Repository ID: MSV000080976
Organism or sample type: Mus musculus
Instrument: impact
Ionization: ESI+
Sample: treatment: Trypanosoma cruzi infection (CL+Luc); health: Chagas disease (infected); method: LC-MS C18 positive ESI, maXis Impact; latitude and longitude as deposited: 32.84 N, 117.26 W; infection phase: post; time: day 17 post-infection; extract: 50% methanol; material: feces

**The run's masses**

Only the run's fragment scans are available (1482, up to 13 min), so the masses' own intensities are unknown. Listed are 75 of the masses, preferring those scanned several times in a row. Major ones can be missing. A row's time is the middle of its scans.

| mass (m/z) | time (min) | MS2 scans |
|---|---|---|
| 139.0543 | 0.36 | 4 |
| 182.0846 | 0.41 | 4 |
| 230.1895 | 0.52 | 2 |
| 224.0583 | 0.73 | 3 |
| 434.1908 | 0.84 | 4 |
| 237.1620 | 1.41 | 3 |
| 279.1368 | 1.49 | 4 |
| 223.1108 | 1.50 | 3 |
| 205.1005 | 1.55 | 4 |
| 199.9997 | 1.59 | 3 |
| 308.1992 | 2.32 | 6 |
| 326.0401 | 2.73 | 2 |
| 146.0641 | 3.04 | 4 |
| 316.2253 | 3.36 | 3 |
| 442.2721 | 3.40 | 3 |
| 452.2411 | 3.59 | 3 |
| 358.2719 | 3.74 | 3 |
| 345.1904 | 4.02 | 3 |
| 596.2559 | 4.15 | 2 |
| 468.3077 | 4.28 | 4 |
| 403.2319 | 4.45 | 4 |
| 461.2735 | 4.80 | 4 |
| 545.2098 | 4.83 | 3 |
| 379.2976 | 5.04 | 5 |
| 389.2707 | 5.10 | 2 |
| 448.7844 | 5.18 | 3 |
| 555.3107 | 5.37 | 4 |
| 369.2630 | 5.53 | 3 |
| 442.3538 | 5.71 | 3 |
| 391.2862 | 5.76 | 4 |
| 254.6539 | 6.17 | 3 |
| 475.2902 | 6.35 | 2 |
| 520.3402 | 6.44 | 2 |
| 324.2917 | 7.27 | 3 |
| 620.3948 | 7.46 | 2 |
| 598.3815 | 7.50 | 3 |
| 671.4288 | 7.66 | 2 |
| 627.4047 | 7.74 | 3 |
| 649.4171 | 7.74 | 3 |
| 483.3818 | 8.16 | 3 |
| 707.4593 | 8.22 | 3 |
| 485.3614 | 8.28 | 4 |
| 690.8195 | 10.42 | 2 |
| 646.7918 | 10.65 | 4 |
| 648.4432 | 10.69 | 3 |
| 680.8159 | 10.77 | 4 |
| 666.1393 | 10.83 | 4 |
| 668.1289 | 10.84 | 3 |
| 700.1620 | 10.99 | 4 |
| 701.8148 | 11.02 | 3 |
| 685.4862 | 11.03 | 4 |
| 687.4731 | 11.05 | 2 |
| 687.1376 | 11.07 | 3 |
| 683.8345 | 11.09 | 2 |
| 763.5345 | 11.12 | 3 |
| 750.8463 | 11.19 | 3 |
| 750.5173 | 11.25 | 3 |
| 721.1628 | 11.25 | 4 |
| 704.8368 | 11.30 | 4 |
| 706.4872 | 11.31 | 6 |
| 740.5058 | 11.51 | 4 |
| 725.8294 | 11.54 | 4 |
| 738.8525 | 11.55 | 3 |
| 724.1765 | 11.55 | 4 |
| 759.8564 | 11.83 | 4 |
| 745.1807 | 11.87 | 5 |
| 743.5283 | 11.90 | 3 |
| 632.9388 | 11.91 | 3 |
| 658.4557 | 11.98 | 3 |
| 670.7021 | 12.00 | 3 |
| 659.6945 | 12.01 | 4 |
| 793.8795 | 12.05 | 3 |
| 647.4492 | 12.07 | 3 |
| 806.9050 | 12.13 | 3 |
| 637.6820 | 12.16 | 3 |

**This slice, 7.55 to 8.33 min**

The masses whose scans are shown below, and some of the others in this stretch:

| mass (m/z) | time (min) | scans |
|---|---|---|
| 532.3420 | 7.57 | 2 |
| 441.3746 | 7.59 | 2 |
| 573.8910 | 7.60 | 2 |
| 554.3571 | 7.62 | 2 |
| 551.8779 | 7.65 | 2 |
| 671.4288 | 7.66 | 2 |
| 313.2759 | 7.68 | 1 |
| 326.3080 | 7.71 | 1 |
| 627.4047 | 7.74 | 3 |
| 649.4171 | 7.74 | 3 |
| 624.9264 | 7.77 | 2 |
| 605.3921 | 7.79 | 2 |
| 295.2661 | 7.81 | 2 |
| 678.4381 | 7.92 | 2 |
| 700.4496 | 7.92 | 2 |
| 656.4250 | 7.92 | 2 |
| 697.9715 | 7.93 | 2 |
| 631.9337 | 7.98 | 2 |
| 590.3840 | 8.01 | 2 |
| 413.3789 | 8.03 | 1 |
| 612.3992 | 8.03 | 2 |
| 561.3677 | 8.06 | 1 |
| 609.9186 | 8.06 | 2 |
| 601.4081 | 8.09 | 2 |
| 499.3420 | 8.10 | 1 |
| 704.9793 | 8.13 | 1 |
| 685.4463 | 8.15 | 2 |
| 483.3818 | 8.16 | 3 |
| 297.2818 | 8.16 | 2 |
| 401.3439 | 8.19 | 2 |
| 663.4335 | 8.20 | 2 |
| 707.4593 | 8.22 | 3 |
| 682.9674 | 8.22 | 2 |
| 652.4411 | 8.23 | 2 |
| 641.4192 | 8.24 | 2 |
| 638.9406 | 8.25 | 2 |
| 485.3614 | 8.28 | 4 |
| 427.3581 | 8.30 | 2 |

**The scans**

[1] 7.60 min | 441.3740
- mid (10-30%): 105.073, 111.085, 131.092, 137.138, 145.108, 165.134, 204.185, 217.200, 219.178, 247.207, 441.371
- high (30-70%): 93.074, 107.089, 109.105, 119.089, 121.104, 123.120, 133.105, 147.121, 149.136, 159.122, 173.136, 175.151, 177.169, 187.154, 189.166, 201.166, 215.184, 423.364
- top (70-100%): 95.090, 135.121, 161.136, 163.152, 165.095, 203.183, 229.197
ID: Ion formula C30H49O2+; adduct and structure open. A better scan would help confirm this. Some main peaks are unassigned, so the spectrum may be mixed.

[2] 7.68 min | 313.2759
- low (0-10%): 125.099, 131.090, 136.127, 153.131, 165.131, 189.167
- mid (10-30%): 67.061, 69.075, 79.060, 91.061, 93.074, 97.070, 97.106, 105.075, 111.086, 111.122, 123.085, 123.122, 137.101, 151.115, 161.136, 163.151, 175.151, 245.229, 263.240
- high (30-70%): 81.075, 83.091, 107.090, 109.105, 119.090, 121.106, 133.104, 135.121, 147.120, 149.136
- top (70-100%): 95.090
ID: Best ion formula, uncertain: C19H37O3+. A better scan would help confirm this. Some main peaks are unassigned, so the spectrum may be mixed.

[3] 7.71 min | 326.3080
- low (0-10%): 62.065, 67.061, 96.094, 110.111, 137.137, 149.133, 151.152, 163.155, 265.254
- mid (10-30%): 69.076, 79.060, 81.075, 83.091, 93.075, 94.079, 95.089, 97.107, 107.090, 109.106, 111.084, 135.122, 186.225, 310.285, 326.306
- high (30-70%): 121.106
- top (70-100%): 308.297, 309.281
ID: Best ion formula, uncertain: C20H40NO2+.

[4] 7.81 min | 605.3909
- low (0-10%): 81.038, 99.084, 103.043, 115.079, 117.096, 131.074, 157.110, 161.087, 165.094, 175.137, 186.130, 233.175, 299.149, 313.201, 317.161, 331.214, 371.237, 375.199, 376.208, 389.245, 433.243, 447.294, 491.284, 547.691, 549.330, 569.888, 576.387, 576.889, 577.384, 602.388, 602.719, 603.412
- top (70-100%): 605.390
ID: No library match. Formula: undetermined. Neutral losses: C4H8 to 549.330.

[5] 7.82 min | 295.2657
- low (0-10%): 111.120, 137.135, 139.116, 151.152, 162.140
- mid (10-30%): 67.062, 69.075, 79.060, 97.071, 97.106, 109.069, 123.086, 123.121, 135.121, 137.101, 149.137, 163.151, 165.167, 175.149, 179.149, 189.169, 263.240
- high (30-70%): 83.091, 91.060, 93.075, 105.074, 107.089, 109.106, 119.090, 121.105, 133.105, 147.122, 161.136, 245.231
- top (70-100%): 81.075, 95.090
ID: Best ion formula, uncertain: C19H35O2+. Some main peaks are unassigned, so the spectrum may be mixed.

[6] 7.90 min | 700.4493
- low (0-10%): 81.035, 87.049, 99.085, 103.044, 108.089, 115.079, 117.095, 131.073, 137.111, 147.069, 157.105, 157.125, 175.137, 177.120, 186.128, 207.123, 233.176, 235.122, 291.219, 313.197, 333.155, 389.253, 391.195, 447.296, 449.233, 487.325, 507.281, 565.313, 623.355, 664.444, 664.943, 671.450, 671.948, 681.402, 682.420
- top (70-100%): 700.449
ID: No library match. Formula: undetermined.

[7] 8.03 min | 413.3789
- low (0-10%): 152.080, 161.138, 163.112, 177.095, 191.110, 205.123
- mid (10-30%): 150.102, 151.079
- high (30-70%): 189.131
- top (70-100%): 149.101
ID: Best ion formula, uncertain: C29H49O+. A better scan would help confirm this. Some main peaks are unassigned, so the spectrum may be mixed.

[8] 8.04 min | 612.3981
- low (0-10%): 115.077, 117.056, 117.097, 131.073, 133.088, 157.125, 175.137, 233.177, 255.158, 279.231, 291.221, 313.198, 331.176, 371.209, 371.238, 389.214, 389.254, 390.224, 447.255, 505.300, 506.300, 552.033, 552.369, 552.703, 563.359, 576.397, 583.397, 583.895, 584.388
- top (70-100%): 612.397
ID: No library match. Formula: undetermined.

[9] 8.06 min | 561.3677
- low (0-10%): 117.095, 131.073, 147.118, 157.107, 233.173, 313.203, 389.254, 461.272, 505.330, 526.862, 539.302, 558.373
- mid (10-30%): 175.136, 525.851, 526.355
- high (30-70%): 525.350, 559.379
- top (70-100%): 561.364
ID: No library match. Formula: undetermined. Neutral losses: 2 H2O to 525.350.

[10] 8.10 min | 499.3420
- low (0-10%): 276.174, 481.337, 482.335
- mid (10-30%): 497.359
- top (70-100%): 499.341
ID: Best ion formula, uncertain: C29H48NaO5+. A better scan would help confirm this.

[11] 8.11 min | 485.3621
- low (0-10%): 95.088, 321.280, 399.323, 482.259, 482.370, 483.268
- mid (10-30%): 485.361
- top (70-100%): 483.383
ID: Ion formula C29H50NaO4+; adduct and structure open. Another ion of the same compound would help confirm this. Some main peaks are unassigned, so the spectrum may be mixed.

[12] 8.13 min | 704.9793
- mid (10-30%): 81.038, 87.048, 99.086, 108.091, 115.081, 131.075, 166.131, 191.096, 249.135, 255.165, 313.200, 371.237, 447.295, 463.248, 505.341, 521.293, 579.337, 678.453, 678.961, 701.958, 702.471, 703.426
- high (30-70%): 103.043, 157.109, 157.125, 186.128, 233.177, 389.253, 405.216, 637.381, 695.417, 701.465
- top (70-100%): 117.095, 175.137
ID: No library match. Ranked ion formulas (unconfirmed): C18H21BrF2KN4O16+, score 1.00. The first would be C18H21BrF2N4O16 as [M+K]+. If C18H21BrF2KN4O16+: fragment formulas: 157.125 C9H17O2+, 131.075 C4H8FN4+.

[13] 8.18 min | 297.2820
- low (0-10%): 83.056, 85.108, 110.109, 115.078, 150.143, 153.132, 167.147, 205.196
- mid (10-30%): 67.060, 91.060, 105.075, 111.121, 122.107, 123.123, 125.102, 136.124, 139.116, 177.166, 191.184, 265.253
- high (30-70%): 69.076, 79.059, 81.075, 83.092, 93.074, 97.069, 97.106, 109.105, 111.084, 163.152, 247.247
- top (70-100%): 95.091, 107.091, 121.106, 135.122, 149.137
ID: Best ion formula, uncertain: C19H37O2+. A better scan would help confirm this. Some main peaks are unassigned, so the spectrum may be mixed.

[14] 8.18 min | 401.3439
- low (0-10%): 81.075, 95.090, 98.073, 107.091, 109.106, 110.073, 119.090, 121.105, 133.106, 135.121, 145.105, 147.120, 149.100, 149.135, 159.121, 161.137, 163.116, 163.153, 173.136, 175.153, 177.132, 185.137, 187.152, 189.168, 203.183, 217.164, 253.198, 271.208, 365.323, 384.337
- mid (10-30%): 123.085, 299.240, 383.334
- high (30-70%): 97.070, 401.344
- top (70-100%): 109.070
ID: Likely formula C27H44O2 ([M+H]+, ion C27H45O2+). Some main peaks are unassigned, so the spectrum may be mixed.

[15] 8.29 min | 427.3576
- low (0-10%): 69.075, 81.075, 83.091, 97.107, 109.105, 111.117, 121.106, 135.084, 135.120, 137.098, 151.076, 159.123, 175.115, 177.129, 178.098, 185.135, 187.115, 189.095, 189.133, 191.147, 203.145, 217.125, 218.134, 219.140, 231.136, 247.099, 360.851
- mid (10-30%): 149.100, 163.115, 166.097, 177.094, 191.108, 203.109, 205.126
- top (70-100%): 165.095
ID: Best ion formula, uncertain: C29H47O2+. A better scan would help confirm this. Some main peaks are unassigned, so the spectrum may be mixed.

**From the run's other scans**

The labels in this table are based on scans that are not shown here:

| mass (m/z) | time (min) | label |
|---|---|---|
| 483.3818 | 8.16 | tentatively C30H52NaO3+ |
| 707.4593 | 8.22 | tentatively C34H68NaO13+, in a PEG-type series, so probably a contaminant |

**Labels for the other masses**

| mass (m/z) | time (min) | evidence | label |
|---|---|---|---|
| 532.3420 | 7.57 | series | probably a PEG-type polymer or detergent, one of a series with steps of C2H4O |
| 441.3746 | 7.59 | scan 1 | probably C30H49O2+ (the spectrum may be mixed) |
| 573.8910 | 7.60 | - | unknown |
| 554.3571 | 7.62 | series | probably a PEG-type polymer or detergent, one of a series with steps of C2H4O |
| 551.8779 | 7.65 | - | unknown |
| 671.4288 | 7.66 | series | probably a PEG-type polymer or detergent, one of a series with steps of C2H4O |
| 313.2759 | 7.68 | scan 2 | tentatively C19H37O3+ (the spectrum may be mixed) |
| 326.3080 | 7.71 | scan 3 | tentatively C20H40NO2+ |
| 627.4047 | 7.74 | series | probably a PEG-type polymer or detergent, one of a series with steps of C2H4O |
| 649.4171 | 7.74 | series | probably a PEG-type polymer or detergent, one of a series with steps of C2H4O |
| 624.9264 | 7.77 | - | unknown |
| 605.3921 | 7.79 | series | probably a PEG-type polymer or detergent, one of a series with steps of C2H4O |
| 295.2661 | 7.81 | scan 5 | tentatively C19H35O2+ (the spectrum may be mixed) |
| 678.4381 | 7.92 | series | probably a PEG-type polymer or detergent, one of a series with steps of C2H4O |
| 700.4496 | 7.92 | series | probably a PEG-type polymer or detergent, one of a series with steps of C2H4O |
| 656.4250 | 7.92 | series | probably a PEG-type polymer or detergent, one of a series with steps of C2H4O |
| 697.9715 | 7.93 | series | probably a PEG-type polymer or detergent, one of a series with steps of C2H4O |
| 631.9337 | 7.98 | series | probably a PEG-type polymer or detergent, one of a series with steps of C2H4O |
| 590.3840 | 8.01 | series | probably a PEG-type polymer or detergent, one of a series with steps of C2H4O |
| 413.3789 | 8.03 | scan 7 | tentatively C29H49O+ (the spectrum may be mixed) |
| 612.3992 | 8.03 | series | probably a PEG-type polymer or detergent, one of a series with steps of C2H4O |
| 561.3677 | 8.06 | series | probably a PEG-type polymer or detergent, one of a series with steps of C2H4O |
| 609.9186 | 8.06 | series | probably a PEG-type polymer or detergent, one of a series with steps of C2H4O |
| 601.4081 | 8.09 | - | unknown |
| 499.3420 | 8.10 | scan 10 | tentatively C29H48NaO5+ |
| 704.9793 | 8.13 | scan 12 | unknown |
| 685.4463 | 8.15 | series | probably a PEG-type polymer or detergent, one of a series with steps of C2H4O |
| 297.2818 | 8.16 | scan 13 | tentatively C19H37O2+ (the spectrum may be mixed) |
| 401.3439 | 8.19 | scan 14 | probably C27H44O2 [M+H]+ (the spectrum may be mixed) |
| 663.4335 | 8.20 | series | probably a PEG-type polymer or detergent, one of a series with steps of C2H4O |
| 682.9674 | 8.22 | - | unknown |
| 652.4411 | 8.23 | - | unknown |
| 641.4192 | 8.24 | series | probably a PEG-type polymer or detergent, one of a series with steps of C2H4O |
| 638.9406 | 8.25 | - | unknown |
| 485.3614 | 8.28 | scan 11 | probably C29H50NaO4+ (the spectrum may be mixed) |
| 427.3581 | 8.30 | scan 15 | tentatively C29H47O2+ (the spectrum may be mixed) |